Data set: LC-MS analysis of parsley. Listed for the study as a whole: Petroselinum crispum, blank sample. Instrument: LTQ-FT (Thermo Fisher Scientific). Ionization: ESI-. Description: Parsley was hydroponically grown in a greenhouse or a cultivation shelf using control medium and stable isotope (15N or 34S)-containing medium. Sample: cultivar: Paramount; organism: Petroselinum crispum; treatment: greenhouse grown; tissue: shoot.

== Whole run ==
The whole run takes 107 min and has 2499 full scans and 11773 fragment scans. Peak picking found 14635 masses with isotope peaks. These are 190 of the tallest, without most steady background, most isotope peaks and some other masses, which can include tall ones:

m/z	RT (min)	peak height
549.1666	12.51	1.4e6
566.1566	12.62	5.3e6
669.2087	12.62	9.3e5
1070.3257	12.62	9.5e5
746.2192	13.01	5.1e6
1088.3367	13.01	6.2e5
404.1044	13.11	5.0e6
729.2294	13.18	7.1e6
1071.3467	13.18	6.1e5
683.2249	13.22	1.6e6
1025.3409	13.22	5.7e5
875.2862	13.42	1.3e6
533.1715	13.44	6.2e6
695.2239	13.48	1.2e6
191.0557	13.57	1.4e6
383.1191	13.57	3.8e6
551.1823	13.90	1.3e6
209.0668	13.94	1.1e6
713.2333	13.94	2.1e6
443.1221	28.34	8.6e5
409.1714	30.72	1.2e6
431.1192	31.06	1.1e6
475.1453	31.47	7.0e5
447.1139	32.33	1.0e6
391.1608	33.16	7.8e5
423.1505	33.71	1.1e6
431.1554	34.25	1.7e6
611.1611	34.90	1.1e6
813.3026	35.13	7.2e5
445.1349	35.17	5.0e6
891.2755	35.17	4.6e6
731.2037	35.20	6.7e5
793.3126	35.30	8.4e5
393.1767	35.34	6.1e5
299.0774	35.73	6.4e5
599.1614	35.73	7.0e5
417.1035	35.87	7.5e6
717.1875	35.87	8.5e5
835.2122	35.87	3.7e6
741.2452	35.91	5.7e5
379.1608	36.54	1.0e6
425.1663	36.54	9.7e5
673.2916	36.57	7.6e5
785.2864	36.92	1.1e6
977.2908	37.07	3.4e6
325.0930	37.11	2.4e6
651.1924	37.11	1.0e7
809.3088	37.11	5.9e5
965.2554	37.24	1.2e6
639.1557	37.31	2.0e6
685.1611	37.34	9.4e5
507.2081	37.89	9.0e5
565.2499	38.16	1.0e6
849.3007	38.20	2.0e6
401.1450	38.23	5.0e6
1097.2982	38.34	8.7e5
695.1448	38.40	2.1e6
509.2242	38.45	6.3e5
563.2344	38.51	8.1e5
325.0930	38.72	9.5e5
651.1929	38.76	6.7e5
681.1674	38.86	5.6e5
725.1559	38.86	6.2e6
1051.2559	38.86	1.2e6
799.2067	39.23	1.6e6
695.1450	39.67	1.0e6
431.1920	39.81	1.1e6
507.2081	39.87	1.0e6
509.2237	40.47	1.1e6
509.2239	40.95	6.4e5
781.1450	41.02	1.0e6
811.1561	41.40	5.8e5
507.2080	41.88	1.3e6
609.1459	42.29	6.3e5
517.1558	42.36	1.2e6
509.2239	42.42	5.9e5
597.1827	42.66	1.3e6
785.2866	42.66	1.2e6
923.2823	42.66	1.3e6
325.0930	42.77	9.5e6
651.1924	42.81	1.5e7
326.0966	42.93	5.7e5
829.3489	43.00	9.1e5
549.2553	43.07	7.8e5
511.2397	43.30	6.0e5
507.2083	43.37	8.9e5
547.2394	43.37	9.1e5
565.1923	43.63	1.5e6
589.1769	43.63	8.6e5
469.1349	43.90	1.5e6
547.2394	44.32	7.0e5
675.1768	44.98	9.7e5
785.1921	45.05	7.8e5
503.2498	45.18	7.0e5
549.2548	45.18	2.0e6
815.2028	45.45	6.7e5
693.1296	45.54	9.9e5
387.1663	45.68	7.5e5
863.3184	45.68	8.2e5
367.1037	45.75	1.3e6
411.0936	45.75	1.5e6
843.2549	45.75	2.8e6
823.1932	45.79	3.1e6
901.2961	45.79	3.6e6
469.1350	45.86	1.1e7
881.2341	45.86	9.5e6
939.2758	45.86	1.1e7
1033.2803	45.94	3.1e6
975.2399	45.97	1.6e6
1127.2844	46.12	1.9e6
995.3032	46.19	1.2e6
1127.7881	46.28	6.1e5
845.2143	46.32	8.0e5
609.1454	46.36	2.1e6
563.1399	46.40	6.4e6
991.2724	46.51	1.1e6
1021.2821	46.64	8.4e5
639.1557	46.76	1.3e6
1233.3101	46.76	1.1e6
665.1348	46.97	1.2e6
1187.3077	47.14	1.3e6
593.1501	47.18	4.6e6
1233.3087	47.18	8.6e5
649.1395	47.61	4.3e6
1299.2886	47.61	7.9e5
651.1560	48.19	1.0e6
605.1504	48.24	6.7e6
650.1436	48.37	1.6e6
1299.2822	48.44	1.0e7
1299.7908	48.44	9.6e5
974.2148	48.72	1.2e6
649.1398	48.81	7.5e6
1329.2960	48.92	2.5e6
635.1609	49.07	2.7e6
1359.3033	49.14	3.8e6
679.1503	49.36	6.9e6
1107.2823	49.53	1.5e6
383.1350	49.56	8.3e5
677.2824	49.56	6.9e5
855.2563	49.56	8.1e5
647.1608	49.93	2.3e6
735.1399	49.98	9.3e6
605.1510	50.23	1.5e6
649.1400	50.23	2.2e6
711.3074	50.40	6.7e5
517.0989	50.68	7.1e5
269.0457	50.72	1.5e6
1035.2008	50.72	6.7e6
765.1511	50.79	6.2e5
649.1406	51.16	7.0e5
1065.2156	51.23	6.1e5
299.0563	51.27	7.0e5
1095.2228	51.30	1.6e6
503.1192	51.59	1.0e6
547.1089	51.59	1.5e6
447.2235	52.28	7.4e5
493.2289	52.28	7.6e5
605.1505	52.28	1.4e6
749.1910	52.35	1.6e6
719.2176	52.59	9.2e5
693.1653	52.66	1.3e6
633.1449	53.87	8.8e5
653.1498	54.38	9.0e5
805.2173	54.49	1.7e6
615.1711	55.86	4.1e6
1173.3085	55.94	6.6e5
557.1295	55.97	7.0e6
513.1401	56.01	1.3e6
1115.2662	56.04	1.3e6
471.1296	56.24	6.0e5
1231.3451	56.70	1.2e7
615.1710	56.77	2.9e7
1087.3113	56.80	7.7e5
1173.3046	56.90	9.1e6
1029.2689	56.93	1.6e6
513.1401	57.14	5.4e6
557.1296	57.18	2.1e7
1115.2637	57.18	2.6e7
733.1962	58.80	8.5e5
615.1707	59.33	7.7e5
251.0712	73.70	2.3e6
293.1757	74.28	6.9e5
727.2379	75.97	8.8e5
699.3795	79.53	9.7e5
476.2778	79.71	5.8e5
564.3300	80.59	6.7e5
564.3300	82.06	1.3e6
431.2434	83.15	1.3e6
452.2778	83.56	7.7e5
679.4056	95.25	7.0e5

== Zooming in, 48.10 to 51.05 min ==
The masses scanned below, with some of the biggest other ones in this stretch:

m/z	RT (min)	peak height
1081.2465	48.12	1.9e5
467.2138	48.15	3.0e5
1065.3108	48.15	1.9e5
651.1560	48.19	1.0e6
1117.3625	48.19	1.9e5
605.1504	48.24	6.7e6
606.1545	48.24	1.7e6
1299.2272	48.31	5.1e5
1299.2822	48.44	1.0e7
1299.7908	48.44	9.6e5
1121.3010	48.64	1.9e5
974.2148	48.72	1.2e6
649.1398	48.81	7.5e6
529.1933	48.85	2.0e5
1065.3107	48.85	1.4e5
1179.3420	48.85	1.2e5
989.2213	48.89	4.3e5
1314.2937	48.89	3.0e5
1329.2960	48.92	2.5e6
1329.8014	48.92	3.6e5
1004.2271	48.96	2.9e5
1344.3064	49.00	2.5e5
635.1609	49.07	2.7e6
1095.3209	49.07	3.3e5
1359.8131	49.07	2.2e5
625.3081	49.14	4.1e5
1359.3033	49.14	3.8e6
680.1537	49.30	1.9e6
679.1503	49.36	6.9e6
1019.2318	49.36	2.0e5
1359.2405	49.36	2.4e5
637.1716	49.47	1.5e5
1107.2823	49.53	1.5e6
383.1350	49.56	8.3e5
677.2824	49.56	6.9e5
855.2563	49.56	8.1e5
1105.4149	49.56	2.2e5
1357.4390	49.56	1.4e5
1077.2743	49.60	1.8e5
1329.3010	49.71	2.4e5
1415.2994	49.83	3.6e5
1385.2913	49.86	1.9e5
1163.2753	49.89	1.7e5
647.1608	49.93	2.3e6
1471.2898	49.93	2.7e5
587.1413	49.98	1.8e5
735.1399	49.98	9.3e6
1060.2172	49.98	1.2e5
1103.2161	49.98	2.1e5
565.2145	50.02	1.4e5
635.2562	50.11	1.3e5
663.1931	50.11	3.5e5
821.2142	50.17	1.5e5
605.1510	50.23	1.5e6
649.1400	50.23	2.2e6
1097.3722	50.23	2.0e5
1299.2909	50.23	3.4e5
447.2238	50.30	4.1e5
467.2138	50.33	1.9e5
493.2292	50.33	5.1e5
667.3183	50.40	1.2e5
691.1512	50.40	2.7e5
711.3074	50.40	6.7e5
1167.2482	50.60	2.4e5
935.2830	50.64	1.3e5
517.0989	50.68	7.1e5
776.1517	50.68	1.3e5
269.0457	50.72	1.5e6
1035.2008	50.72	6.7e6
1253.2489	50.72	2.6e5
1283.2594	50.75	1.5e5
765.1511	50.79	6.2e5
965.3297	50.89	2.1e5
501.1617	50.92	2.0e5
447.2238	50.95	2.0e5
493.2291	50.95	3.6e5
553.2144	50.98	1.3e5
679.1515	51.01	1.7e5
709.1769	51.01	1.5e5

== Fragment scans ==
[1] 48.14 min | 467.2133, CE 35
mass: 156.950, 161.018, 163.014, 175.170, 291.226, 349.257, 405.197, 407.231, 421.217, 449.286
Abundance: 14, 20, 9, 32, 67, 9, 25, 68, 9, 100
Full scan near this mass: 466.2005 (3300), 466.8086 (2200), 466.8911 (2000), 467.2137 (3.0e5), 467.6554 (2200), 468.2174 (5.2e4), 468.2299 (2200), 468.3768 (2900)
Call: Tentative composition C20H35O12-. This scan alone may not settle the call. Much of the strong signal is not assigned to this ion.

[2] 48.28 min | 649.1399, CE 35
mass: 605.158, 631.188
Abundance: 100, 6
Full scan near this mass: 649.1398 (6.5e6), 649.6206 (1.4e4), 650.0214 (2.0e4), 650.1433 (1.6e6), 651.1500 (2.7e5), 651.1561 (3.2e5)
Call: Candidate ion formulas, none certain: C23H30N4O16P-, score 0.12. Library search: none.

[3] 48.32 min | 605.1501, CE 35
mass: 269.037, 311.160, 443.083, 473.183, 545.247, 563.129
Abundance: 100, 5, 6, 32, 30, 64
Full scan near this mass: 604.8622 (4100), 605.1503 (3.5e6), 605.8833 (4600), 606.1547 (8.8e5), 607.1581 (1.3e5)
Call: Tentative composition C28H29O15-. This scan alone may not settle the call.

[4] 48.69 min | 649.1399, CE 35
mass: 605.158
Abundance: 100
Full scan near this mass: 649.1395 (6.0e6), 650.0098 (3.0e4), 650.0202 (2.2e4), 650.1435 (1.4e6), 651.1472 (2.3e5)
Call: Candidate ion formulas, none certain: C22H34O20P-, score 0.36; C33H31O10P2-, score 0.10. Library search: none.

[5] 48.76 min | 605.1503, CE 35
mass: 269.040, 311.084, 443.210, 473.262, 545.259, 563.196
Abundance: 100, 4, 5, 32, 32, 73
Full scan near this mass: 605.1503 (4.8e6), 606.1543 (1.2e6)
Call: Tentative composition C28H29O15-. This scan alone may not settle the call. Much of the strong signal is not assigned to this ion.

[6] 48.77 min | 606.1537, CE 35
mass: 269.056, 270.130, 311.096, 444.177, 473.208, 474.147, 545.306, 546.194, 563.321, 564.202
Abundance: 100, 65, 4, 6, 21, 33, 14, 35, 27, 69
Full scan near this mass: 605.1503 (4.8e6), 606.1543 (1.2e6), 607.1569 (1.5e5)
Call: Tentative composition C28H29O15-. What was isolated is the M+1 isotope of that ion.

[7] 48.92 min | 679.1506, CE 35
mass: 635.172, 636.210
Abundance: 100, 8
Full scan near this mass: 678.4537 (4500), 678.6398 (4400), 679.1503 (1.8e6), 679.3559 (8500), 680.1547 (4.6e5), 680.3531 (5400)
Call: Tentative composition C30H31O18-. Much of the strong signal is not assigned to this ion.

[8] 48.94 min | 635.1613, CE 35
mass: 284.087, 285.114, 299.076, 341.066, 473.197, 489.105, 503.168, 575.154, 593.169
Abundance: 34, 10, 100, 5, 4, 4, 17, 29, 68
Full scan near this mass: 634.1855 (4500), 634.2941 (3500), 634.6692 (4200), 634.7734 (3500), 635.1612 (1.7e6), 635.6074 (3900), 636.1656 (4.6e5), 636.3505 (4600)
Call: Tentative composition C29H31O16-. This scan alone may not settle the call.

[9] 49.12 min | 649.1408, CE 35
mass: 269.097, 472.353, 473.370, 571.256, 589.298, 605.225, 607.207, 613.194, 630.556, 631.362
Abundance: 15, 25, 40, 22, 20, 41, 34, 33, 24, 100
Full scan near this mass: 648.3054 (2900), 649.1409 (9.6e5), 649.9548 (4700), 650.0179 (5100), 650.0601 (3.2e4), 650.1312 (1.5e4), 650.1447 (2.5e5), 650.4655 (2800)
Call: Tentative composition C29H29O17-. Much of the strong signal is not assigned to this ion.

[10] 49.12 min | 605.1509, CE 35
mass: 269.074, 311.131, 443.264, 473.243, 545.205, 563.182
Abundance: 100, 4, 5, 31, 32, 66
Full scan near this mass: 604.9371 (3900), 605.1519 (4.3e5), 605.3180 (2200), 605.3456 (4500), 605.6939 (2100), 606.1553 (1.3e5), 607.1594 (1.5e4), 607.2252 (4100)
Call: Tentative composition C28H29O15-. This scan alone may not settle the call. Much of the strong signal is not assigned to this ion.

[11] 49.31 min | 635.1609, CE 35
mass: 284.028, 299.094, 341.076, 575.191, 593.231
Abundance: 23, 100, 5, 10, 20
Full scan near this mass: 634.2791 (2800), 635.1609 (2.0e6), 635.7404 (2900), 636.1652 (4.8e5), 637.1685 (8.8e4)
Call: Tentative composition C29H31O16-. This scan alone may not settle the call.
Possible structures for C29H32O16 [M-H]- (probability): COc1ccc(-c2cc(=O)c3c(O)cc(OC4OC(COC(C)=O)C(O)C(O)C4OC4OCC(O)(CO)C4O)cc3o2)cc1O, p=7%; COc1cc(-c2cc(=O)c3c(O)cc(OC4OC(COC(C)=O)C(O)C(O)C4OC4OCC(O)(CO)C4O)cc3o2)ccc1O, p=3%; none of these, p=90%
Fragment ions: 299.094 C17H15O5-

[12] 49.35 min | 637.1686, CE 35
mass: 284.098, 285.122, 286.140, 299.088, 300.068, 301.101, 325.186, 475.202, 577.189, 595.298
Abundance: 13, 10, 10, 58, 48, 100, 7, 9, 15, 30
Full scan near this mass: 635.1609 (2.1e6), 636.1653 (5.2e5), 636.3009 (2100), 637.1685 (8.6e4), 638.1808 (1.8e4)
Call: Tentative composition C29H31O16-. What was isolated is the M+2 isotope of that ion.

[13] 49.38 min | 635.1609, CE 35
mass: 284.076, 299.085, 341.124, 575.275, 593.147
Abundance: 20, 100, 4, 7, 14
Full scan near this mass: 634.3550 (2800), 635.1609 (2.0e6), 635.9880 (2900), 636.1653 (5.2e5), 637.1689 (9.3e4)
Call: Tentative composition C29H31O16-. This scan alone may not settle the call.

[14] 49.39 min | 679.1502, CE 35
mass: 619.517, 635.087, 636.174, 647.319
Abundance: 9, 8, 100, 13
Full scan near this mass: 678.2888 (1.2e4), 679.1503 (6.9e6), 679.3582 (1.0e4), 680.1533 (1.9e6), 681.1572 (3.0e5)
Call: Tentative composition C30H31O18-. This scan alone may not settle the call. Much of the strong signal is not assigned to this ion.

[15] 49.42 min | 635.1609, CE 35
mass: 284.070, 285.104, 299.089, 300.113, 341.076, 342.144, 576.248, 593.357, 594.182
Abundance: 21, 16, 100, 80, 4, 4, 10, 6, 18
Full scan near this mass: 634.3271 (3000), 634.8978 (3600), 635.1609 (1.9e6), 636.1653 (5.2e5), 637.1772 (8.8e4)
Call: The ion is C29H31O16-. This scan alone may not settle the call.

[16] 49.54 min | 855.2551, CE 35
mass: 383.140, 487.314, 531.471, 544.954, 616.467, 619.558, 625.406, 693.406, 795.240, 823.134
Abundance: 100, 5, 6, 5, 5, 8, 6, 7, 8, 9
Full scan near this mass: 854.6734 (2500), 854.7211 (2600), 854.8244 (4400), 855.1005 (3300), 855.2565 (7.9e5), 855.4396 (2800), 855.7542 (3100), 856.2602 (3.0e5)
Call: Tentative composition C38H47O22-. This scan alone may not settle the call. Much of the strong signal is not assigned to this ion.

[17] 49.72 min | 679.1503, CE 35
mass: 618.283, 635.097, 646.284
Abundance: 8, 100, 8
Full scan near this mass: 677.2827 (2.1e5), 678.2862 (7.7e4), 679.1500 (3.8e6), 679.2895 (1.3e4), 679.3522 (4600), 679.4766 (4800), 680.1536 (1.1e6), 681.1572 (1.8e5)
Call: Tentative composition C30H31O18-. This scan alone may not settle the call. Much of the strong signal is not assigned to this ion.

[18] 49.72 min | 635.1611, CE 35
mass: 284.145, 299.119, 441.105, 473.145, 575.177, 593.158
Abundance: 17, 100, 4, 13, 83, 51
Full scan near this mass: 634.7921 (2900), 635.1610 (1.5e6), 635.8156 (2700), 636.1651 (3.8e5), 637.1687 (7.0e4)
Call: Tentative composition C29H31O16-. This scan alone may not settle the call. Much of the strong signal is not assigned to this ion.

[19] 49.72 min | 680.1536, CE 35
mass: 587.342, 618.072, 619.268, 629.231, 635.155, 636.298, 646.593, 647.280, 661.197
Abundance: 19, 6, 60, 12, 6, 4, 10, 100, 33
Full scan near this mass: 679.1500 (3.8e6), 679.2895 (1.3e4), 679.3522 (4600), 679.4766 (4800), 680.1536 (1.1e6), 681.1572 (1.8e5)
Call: Tentative composition C30H31O18-. What was isolated is the M+1 isotope of that ion.

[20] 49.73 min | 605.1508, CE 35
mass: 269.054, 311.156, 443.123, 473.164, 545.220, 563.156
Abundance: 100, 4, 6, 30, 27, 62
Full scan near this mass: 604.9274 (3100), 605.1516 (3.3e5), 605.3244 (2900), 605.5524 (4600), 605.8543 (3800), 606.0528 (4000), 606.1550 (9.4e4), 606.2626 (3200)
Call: Tentative composition C28H29O15-. This scan alone may not settle the call. Much of the strong signal is not assigned to this ion.

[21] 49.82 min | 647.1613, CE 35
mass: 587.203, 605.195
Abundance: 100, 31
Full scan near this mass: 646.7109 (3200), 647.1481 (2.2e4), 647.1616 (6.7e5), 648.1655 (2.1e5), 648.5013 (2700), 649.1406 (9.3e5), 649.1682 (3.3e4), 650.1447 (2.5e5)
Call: The ion is C30H31O16-. This scan alone may not settle the call. Much of the strong signal is not assigned to this ion.

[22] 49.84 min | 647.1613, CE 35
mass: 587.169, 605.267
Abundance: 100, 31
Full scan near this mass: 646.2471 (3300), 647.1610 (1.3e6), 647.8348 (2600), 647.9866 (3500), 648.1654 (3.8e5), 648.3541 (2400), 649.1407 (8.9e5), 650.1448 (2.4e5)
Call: The ion is C30H31O16-. This scan alone may not settle the call. Much of the strong signal is not assigned to this ion.

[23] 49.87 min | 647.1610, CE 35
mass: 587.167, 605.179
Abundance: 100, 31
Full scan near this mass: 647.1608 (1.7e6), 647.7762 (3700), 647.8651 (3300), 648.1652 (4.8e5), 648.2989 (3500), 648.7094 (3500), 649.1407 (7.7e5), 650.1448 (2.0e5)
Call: The ion is C30H31O16-. This scan alone may not settle the call.

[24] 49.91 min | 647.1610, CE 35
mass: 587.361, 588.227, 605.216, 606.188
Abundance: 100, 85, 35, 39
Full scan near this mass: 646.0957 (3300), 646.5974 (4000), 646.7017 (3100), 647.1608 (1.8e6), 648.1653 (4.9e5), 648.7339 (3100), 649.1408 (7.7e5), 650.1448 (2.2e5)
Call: The ion is C30H31O16-. This scan alone may not settle the call. Much of the strong signal is not assigned to this ion.

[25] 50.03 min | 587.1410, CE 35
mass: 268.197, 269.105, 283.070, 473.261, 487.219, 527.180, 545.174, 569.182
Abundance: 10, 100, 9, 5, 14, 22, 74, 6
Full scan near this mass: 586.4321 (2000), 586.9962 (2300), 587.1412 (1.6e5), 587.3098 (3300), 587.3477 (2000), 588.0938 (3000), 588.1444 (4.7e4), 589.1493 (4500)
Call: Tentative composition C28H27O14-. This ion alone may not settle the call. Much of the strong signal is not assigned to this ion.

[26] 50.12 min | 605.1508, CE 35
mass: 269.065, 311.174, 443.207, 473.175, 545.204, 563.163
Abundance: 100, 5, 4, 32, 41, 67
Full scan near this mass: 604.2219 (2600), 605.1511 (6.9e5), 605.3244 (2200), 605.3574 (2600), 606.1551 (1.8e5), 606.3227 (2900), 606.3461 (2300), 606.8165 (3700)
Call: Tentative composition C28H29O15-. This scan alone may not settle the call. Much of the strong signal is not assigned to this ion.

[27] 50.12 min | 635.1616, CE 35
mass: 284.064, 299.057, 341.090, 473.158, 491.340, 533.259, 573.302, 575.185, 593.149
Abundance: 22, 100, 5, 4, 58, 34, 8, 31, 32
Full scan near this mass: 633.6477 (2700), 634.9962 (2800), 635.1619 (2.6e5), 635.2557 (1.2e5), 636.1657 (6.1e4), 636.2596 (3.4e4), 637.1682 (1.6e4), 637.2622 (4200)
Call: Tentative composition C29H31O16-.

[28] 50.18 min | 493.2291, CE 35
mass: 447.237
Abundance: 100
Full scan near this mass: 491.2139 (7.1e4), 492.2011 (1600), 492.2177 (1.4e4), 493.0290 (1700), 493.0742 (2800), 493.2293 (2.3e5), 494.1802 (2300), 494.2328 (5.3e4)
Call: Tentative composition C22H37O12-. This scan alone may not settle the call. Much of the strong signal is not assigned to this ion.

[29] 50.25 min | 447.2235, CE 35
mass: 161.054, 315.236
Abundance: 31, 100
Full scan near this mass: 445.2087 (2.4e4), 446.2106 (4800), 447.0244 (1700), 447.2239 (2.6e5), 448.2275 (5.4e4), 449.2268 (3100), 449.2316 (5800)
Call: Tentative composition C21H35O10-. This ion alone may not settle the call. Much of the strong signal is not assigned to this ion.

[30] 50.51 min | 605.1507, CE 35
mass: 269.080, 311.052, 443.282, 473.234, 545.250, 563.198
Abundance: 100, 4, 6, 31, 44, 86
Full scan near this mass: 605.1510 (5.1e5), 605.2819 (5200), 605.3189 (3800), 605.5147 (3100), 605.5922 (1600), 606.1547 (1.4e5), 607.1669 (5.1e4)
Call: Tentative composition C28H29O15-. This scan alone may not settle the call. Much of the strong signal is not assigned to this ion.

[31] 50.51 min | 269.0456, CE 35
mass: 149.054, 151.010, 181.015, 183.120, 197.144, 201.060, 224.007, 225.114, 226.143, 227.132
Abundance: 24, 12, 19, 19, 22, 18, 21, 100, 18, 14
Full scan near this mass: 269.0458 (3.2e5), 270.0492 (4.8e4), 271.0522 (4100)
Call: Tentative composition C15H9O5-.

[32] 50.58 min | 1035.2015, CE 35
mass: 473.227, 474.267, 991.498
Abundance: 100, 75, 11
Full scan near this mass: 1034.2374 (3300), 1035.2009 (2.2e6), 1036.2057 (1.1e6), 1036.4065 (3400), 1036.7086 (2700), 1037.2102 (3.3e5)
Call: Tentative composition C48H43O26-. This scan alone may not settle the call.
Fragment ions: 473.227 C37H29-

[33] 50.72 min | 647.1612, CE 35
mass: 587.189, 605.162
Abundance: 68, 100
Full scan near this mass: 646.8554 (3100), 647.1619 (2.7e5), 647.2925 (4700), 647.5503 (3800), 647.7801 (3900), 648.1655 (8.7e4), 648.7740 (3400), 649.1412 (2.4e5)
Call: Tentative composition C30H31O16-. This scan alone may not settle the call. Much of the strong signal is not assigned to this ion.

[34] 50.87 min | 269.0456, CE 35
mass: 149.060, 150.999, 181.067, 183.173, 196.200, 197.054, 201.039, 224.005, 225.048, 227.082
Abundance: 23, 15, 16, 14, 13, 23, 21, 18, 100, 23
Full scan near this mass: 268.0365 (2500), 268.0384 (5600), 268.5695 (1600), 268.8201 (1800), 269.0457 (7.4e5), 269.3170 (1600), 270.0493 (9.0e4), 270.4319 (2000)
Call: Tentative composition C15H9O5-. This scan alone may not settle the call.

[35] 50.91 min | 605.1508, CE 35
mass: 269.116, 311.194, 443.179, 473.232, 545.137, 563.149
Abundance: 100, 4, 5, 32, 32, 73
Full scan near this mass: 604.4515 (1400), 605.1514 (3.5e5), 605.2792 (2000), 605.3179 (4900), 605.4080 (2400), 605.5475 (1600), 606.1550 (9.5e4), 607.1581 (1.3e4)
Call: Tentative composition C28H29O15-. This scan alone may not settle the call. Much of the strong signal is not assigned to this ion.

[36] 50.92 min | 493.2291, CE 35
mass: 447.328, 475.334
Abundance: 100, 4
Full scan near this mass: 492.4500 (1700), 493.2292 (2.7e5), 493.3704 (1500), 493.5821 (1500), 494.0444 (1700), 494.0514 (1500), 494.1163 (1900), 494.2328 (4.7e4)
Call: Tentative composition C22H37O12-. This ion alone may not settle the call. Much of the strong signal is not assigned to this ion.

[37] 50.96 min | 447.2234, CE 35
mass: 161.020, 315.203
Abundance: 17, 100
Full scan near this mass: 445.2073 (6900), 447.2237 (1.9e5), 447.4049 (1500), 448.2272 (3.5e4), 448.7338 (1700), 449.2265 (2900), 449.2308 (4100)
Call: Tentative composition C21H35O10-. This scan alone may not settle the call.

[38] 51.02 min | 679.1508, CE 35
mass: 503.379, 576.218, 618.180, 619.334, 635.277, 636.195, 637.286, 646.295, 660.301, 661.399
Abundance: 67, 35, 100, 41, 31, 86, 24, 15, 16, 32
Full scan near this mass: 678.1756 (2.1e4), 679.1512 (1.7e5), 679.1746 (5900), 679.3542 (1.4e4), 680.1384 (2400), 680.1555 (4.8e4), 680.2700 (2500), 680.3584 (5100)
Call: Tentative composition C30H31O18-. This scan alone may not settle the call. Much of the strong signal is not assigned to this ion.

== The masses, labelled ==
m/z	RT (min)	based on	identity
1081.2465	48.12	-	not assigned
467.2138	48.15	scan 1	tentatively C20H35O12- (the spectrum may be mixed)
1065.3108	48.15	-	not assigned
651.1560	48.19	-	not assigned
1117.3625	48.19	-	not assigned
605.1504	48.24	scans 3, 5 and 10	tentatively C28H29O15-
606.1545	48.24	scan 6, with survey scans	probably an isotope peak of 605.1504
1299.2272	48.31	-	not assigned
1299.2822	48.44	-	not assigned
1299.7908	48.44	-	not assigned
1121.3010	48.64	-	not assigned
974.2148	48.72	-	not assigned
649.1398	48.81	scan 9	tentatively C29H29O17- (the spectrum may be mixed)
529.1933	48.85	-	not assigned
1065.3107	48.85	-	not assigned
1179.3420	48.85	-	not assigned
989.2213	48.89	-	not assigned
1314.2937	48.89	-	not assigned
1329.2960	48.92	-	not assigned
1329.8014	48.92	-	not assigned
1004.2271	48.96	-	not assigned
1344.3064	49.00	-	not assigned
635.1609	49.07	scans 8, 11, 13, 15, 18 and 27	tentatively C29H31O16-
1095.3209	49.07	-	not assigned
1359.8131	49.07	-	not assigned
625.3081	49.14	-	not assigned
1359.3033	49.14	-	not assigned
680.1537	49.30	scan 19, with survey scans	probably an isotope peak of 679.1503
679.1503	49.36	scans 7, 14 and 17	tentatively C30H31O18- (the spectrum may be mixed)
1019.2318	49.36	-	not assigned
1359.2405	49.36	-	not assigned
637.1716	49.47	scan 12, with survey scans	probably an isotope peak of 635.1609
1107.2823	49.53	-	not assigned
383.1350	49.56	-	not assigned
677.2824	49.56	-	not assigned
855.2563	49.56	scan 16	tentatively C38H47O22- (the spectrum may be mixed)
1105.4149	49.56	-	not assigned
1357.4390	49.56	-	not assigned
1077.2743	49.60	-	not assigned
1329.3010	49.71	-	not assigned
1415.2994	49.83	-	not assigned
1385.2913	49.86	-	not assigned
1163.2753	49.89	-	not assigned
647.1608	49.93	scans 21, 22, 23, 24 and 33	probably C30H31O16- (the spectrum may be mixed)
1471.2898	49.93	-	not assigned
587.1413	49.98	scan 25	tentatively C28H27O14- (the spectrum may be mixed)
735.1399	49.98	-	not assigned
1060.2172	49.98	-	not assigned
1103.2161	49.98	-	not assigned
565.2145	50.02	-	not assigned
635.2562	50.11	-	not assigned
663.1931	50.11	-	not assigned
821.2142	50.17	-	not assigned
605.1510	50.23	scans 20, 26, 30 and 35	tentatively C28H29O15- (the spectrum may be mixed)
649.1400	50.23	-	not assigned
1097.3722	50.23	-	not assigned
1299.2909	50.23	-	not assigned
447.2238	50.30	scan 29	tentatively C21H35O10- (the spectrum may be mixed)
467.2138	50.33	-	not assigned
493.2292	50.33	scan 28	tentatively C22H37O12- (the spectrum may be mixed)
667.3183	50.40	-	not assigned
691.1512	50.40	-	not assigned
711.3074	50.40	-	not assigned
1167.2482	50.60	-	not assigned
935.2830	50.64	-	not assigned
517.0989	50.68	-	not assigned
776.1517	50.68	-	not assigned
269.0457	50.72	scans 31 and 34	tentatively C15H9O5-
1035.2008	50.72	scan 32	tentatively C48H43O26-
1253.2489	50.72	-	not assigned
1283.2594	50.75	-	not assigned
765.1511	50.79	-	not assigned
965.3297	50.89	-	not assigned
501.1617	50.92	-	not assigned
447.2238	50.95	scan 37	tentatively C21H35O10-
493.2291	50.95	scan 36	tentatively C22H37O12- (the spectrum may be mixed)
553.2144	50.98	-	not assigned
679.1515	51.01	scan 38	tentatively C30H31O18- (the spectrum may be mixed)
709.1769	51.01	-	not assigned